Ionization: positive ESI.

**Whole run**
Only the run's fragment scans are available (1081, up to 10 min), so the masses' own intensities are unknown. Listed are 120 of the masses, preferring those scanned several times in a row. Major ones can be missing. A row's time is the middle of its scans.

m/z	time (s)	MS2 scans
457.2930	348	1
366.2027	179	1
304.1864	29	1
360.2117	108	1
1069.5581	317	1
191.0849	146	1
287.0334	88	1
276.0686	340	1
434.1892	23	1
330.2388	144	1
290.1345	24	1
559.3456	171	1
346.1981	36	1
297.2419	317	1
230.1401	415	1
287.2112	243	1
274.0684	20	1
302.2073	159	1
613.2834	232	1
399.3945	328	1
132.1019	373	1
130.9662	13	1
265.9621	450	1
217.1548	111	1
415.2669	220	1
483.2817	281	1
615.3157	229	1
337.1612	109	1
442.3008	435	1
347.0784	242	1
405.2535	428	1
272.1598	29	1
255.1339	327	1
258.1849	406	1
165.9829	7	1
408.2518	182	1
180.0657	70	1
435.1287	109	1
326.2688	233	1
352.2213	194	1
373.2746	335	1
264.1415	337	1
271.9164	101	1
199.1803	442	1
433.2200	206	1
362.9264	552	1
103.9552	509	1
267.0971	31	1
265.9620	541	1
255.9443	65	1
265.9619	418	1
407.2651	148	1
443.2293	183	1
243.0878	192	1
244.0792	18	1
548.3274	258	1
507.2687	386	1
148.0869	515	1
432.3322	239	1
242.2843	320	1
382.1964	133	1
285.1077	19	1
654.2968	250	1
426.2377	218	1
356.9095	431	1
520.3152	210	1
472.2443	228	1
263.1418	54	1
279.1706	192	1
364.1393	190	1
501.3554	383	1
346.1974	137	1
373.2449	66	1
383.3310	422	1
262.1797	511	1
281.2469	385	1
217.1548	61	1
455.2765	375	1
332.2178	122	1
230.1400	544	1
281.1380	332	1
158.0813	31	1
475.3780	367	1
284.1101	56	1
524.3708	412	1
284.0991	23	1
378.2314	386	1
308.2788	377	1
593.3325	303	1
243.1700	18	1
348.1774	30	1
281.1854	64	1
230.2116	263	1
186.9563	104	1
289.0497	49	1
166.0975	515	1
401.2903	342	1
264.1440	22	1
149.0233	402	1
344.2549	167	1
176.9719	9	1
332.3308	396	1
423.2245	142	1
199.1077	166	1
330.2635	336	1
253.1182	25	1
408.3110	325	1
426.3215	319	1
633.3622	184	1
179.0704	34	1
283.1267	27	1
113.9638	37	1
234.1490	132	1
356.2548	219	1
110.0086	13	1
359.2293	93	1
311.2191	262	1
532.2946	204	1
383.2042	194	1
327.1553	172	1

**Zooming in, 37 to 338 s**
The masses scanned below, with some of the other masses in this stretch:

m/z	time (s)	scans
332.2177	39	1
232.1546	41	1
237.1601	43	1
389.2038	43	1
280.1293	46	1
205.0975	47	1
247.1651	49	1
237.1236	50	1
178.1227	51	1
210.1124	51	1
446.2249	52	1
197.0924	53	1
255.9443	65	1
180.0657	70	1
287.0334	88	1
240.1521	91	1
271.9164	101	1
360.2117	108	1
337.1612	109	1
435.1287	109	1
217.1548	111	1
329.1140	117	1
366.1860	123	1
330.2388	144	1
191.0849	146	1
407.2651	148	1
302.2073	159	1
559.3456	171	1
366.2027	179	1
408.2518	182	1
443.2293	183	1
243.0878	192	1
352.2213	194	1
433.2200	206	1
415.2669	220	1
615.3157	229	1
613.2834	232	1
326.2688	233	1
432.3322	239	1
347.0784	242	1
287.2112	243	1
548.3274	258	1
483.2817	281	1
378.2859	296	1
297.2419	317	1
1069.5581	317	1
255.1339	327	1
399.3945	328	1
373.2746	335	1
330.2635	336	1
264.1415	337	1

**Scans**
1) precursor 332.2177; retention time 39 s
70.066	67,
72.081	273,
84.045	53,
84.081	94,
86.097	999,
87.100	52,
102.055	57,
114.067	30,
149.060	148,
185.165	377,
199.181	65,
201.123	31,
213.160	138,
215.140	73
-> Ion C15H30N3O5+, likely [M+H]+ of C15H29N3O5; structure open. (p = 0.97).
Peak formulas, by exact mass: 70.066 = C4H8N+; 72.081 = C4H10N+; 84.045 = C4H6NO+; 84.081 = C5H10N+; 86.097 = C5H12N+; 102.055 = C4H8NO2+; 149.060 = C9H9O2+; 185.165 = C10H21N2O+; 199.181 = C11H23N2O+; 213.160 = C11H21N2O2+; 215.140 = C10H19N2O3+

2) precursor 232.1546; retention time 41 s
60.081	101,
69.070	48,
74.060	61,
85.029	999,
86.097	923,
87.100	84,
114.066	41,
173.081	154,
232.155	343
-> Lipid: CAR 4:0 (C11H21NO4, [M+H]+).
Peak formulas, by exact mass: 60.081 = C3H10N+; 69.070 = C5H9+; 74.060 = C3H8NO+; 85.029 = C4H5O2+; 86.097 = C5H12N+; 173.081 = C8H13O4+ loss of C3H9N; 232.155 = C11H22NO4+ precursor

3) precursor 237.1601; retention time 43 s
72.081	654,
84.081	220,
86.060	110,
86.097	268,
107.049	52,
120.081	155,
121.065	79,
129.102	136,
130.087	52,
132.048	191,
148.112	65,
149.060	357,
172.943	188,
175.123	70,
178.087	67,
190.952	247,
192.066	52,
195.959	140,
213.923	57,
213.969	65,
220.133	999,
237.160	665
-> Ion C13H21N2O2+, likely [M+H]+ of C13H20N2O2; structure open. (p = 0.82).
Possible structures for C13H20N2O2 [M+H]+ (probability): N-(4-aminobutyl)-3-(2-hydroxyphenyl)propanamide, NCCCCNC(=O)CCc1ccccc1O: 15%; N-(4-aminobutyl)-3-(4-hydroxyphenyl)propanimidic acid, NCCCCNC(=O)CCc1ccc(O)cc1: 15%; none of these: 70%
Peak formulas, by exact mass: 72.081 = C4H10N+; 84.081 = C5H10N+; 86.060 = C4H8NO+; 86.097 = C5H12N+; 107.049 = C7H7O+; 120.081 = C8H10N+; 121.065 = C8H9O+; 129.102 = C6H13N2O+; 130.087 = C6H12NO2+; 148.112 = C10H14N+ loss of C3H7NO2; 149.060 = C9H9O2+ loss of C4H12N2; 175.123 = C11H15N2+ loss of C2H6O2; 178.087 = C10H12NO2+ loss of C3H9N; 220.133 = C13H18NO2+ loss of NH3; 237.160 = C13H21N2O2+ precursor

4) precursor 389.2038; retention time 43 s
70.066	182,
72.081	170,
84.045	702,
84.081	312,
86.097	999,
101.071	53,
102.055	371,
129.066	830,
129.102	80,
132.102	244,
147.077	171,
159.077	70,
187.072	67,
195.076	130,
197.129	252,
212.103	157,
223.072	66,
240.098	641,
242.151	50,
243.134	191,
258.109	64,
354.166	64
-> Ion C16H29N4O7+, likely [M+H]+ of C16H28N4O7; structure open. (p = 0.96).
Possible structures for C16H28N4O7 [M+H]+ (probability): Gln-Glu-Ile, CCC(C)C(NC(=O)C(CCC(=O)O)NC(=O)C(N)CCC(N)=O)C(=O)O: 6%; Glu-Gln-Ile, CCC(C)C(NC(=O)C(CCC(N)=O)NC(=O)C(N)CCC(=O)O)C(=O)O: 4%; none of these: 90%
Peak formulas, by exact mass: 70.066 = C4H8N+; 72.081 = C4H10N+; 84.045 = C4H6NO+; 84.081 = C5H10N+; 86.097 = C5H12N+; 101.071 = C4H9N2O+; 102.055 = C4H8NO2+; 129.066 = C5H9N2O2+; 129.102 = C6H13N2O+; 132.102 = C6H14NO2+; 147.077 = C5H11N2O3+; 159.077 = C6H11N2O3+; 187.072 = C7H11N2O4+; 195.076 = C9H11N2O3+; 197.129 = C10H17N2O2+; 212.103 = C9H14N3O3+; 240.098 = C10H14N3O4+; 242.151 = C11H20N3O3+; 243.134 = C11H19N2O4+; 258.109 = C10H16N3O5+; 354.166 = C16H24N3O6+ loss of H2O + NH3

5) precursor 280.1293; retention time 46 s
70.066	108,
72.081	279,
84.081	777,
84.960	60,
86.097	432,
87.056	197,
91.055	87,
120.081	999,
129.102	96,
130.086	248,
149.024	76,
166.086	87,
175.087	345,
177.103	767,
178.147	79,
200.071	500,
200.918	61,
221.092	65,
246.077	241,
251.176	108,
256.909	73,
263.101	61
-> Level 3: C13H17N3O4 | [M+H]+ | asparaginyl-phenylalanine or isomer | NC(=O)CC(N)C(=O)NC(Cc1ccccc1)C(=O)O. Compound class: Organic acids and derivatives / Carboxylic acids and derivatives.
Peak formulas, by exact mass: 70.066 = C4H8N+; 72.081 = C4H10N+; 84.081 = C5H10N+; 86.097 = C5H12N+; 87.056 = C3H7N2O+; 91.055 = C7H7+; 120.081 = C8H10N+; 130.086 = C6H12NO2+; 149.024 = C8H5O3+; 166.086 = C9H12NO2+; 175.087 = C10H11N2O+; 177.103 = C10H13N2O+; 200.071 = C12H10NO2+; 221.092 = C11H13N2O3+ loss of C2H5NO

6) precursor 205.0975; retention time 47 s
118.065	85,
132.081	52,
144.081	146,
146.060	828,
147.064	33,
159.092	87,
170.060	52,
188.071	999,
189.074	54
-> [M+H]+, C11H12N2O2, NC(Cc1c[nH]c2ccccc12)C(=O)O, Tryptophan [level 2] Ambiguous: O=C(O)CNCc1c[nH]c2ccccc12 fits too. Class: Organoheterocyclic compounds > Indoles and derivatives.
Peak formulas, by exact mass: 118.065 = C8H8N+ loss of C3H5NO2; 132.081 = C9H10N+ loss of C2H3NO2; 144.081 = C10H10N+ loss of CH3NO2; 146.060 = C9H8NO+ loss of C2H5NO; 159.092 = C10H11N2+ loss of CH2O2; 170.060 = C11H8NO+ loss of H2O + NH3; 188.071 = C11H10NO2+ loss of NH3

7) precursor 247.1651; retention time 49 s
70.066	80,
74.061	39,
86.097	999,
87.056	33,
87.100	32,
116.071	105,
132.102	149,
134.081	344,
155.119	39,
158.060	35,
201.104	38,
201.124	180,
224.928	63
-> Ion C11H23N2O4+, likely [M+H]+ of C11H22N2O4; structure open. (p = 0.95). Likely class: Carboxylic acids and derivatives.
Peak formulas, by exact mass: 70.066 = C4H8N+; 86.097 = C5H12N+; 116.071 = C5H10NO2+; 132.102 = C6H14NO2+; 134.081 = C5H12NO3+; 201.124 = C9H17N2O3+ loss of C2H6O

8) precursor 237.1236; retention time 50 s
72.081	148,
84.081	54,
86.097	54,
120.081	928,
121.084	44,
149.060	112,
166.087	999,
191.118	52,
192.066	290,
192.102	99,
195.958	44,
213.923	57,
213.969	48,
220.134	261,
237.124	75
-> Ion formula C12H17N2O3+; adduct and structure open. (p = 1.00). Likely class: Carboxylic acids and derivatives.
Possible structures for C12H16N2O3 [M+H]+ (probability): Ala-phe, CC(N)C(=O)NC(Cc1ccccc1)C(=O)O: 29%; 2-(ethylcarbamoylamino)-3-phenylpropanoic acid, CCNC(=O)NC(Cc1ccccc1)C(=O)O: 8%; beta-Ala-Phe, NCCC(=O)NC(Cc1ccccc1)C(=O)O: 3%; none of these: 60%
Peak formulas, by exact mass: 72.081 = C4H10N+; 84.081 = C5H10N+; 86.097 = C5H12N+; 120.081 = C8H10N+; 149.060 = C9H9O2+ loss of C3H8N2O; 166.087 = C9H12NO2+ loss of C3H5NO; 191.118 = C11H15N2O+ loss of CH2O2; 192.066 = C10H10NO3+ loss of C2H7N; 192.102 = C11H14NO2+ loss of CH3NO; 237.124 = C12H17N2O3+ precursor

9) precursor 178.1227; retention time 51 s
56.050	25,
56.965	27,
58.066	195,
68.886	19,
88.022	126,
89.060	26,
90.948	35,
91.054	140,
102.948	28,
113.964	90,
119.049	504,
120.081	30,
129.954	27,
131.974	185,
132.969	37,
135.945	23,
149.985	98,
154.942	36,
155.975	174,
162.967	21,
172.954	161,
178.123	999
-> Ion formula C11H16NO+; adduct and structure open. (p = 0.99).
Peak formulas, by exact mass: 56.050 = C3H6N+; 58.066 = C3H8N+; 91.054 = C7H7+ loss of C4H9NO; 119.049 = C8H7O+ loss of C3H9N; 120.081 = C8H10N+ loss of C3H6O; 178.123 = C11H16NO+ precursor

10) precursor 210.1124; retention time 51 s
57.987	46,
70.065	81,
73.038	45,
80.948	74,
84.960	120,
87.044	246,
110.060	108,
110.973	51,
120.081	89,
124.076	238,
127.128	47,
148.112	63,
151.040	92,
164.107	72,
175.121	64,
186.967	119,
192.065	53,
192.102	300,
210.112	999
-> Ion formula C11H16NO3+; adduct and structure open. (p = 0.97).
Possible structures for C11H15NO3 [M+H]+ (probability): 4-(4-methoxyanilino)butanoic acid, COc1ccc(NCCCC(=O)O)cc1: 21%; 4-(3-methoxyanilino)butanoic acid, COc1cccc(NCCCC(=O)O)c1: 3%; none of these: 76%
Peak formulas, by exact mass: 70.065 = C4H8N+; 87.044 = C4H7O2+; 110.060 = C6H8NO+; 120.081 = C8H10N+ loss of C3H6O3; 124.076 = C7H10NO+ loss of C4H6O2; 148.112 = C10H14N+ loss of CH2O3; 151.040 = C8H7O3+ loss of C3H9N; 164.107 = C10H14NO+ loss of CH2O2; 192.102 = C11H14NO2+ loss of H2O; 210.112 = C11H16NO3+ precursor

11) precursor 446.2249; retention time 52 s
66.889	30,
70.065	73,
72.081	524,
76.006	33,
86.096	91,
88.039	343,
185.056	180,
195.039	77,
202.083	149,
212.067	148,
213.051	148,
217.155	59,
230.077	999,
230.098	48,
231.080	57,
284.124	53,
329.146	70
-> Ion C18H32N5O8+, likely [M+H]+ of C18H31N5O8; structure open. (p = 0.99). Likely class: Polypeptides.
Possible structures for C18H31N5O8 [M+H]+ (probability): CC(C)C(NC(=O)C(NC(=O)C(CC(N)=O)NC(=O)C(N)CC(=O)O)C(C)C)C(=O)O (in silico): 18%; none of these: 82%
Peak formulas, by exact mass: 70.065 = C4H8N+; 72.081 = C4H10N+; 86.096 = C5H12N+; 88.039 = C3H6NO2+; 185.056 = C7H9N2O4+; 195.039 = C8H7N2O4+; 202.083 = C7H12N3O4+; 212.067 = C8H10N3O4+; 213.051 = C8H9N2O5+; 217.155 = C10H21N2O3+; 230.077 = C8H12N3O5+; 230.098 = C5H16N3O7+; 284.124 = C12H18N3O5+; 329.146 = C13H21N4O6+

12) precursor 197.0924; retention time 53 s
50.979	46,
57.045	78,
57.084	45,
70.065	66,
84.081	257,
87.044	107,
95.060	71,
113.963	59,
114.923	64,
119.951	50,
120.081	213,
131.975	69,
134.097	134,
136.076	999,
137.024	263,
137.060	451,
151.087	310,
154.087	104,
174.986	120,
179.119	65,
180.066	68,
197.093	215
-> Ion formula C9H13N2O3+; adduct and structure open. (p = 1.00).
Peak formulas, by exact mass: 57.045 = C2H5N2+; 70.065 = C4H8N+; 84.081 = C5H10N+; 87.044 = C4H7O2+; 95.060 = C5H7N2+; 120.081 = C8H10N+ loss of CH3NO3; 136.076 = C8H10NO+ loss of CH3NO2; 137.024 = C7H5O3+ loss of C2H8N2; 137.060 = C8H9O2+ loss of CH4N2O; 151.087 = C8H11N2O+ loss of CH2O2; 154.087 = C8H12NO2+ loss of HNCO; 180.066 = C9H10NO3+ loss of NH3; 197.093 = C9H13N2O3+ precursor

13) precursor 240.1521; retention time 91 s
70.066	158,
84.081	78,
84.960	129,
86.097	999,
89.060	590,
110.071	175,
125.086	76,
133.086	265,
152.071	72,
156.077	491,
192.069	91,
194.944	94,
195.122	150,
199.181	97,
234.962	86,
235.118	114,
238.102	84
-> Small ions: 110.071 C5H8N3+, 86.097 C5H12N+, 84.081 C5H10N+, 70.066 C4H8N+. Possible markers: 110.071 (histidine immonium), 86.097 (leucine or isoleucine immonium), 70.066 (proline immonium). No confident formula. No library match.

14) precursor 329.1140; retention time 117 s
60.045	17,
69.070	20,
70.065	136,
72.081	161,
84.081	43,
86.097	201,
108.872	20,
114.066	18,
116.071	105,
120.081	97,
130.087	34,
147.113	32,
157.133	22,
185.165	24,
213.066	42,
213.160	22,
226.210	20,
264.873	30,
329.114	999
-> Small ions: 147.113 C6H15N2O2+, 130.087 C6H12NO2+, 120.081 C8H10N+, 116.071 C5H10NO2+, 114.066 C4H8N3O+, 86.097 C5H12N+, 84.081 C5H10N+, 72.081 C4H10N+, 70.065 C4H8N+, 69.070 C5H9+, 60.045 C2H6NO+. Possible markers: 120.081 (phenylalanine immonium), 86.097 (leucine or isoleucine immonium), 84.081 (lysine or pipecolate immonium). Ranked ion formulas (unconfirmed): C17H17N2O5+ 0.48. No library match.

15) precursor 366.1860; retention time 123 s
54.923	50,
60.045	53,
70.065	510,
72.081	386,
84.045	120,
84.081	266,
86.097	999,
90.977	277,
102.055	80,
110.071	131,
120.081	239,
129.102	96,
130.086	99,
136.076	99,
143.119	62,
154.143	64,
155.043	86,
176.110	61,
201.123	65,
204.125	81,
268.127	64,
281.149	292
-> Small ions: 143.119 C7H15N2O+, 136.076 C8H10NO+, 120.081 C8H10N+, 110.071 C5H8N3+, 102.055 C4H8NO2+, 86.097 C5H12N+, 84.081 C5H10N+, 84.045 C4H6NO+, 72.081 C4H10N+, 70.065 C4H8N+, 60.045 C2H6NO+. Possible markers: 120.081 (phenylalanine immonium), 86.097 (leucine or isoleucine immonium), 84.081 (lysine or pipecolate immonium). Ranked ion formulas (unconfirmed): C16H33NO4PS+ 0.23. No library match.

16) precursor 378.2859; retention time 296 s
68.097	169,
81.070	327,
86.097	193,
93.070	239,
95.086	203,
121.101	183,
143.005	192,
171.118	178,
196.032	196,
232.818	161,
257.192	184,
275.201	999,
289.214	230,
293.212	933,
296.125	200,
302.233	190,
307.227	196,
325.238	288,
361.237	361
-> Tentative composition C19H40NO6+. This ion alone may not settle the call. (p = 0.88).
Peak formulas, by exact mass: 81.070 = C6H9+; 93.070 = C7H9+; 95.086 = C7H11+; 121.101 = C9H13+; 275.201 = C18H27O2+; 293.212 = C18H29O3+; 302.233 = C16H32NO4+ loss of C3H8O2; 307.227 = C19H31O3+; 325.238 = C19H33O4+ loss of 2 H2O + NH3

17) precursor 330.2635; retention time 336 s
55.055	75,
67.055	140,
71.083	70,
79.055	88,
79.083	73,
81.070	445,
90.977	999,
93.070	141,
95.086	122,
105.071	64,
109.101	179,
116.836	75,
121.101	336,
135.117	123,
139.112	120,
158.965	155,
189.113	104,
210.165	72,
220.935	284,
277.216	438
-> Tentative composition C18H36NO4+. (p = 0.53).
Peak formulas, by exact mass: 55.055 = C4H7+; 67.055 = C5H7+; 79.055 = C6H7+; 81.070 = C6H9+; 93.070 = C7H9+; 95.086 = C7H11+; 109.101 = C8H13+; 121.101 = C9H13+; 135.117 = C10H15+; 139.112 = C9H15O+; 189.113 = C9H17O4+; 277.216 = C18H29O2+ loss of 2 H2O + NH3

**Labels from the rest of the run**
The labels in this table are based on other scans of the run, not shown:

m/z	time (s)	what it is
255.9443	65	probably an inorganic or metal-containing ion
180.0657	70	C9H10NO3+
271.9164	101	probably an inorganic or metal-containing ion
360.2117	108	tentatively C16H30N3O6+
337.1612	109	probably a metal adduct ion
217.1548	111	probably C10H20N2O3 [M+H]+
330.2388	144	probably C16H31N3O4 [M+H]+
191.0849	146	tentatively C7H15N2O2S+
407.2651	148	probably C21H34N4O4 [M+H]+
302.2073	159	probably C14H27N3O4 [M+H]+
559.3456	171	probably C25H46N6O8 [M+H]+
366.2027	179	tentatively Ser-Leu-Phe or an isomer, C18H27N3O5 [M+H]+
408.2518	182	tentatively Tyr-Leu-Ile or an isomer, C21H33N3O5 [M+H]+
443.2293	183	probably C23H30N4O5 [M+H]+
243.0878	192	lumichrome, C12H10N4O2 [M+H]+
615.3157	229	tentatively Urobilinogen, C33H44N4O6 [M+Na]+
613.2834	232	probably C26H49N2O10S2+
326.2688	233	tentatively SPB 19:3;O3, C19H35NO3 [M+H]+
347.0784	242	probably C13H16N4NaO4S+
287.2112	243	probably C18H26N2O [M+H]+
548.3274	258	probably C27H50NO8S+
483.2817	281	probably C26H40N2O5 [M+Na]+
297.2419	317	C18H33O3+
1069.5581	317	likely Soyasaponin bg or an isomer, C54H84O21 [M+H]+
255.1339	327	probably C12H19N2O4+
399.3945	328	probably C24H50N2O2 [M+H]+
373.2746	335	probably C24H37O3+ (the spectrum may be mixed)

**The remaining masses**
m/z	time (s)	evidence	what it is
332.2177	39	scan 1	probably C15H29N3O5 [M+H]+
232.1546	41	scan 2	CAR 4:0, C11H21NO4 [M+H]+
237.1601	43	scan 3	probably C13H20N2O2 [M+H]+
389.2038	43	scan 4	probably C16H28N4O7 [M+H]+
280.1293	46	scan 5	tentatively asparaginyl-phenylalanine or an isomer, C13H17N3O4 [M+H]+
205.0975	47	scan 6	putatively Tryptophan or an isomer, C11H12N2O2 [M+H]+
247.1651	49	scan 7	probably C11H22N2O4 [M+H]+
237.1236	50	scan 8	C12H17N2O3+
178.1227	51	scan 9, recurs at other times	C11H16NO+ (perhaps background, or a peak's tail)
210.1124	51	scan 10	C11H16NO3+
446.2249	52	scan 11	probably C18H31N5O8 [M+H]+
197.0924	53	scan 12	C9H13N2O3+
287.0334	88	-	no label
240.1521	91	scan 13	no label
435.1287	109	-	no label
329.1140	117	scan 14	no label
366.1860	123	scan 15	no label
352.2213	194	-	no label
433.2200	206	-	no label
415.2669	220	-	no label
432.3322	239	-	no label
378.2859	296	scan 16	tentatively C19H40NO6+
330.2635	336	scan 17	tentatively C18H36NO4+
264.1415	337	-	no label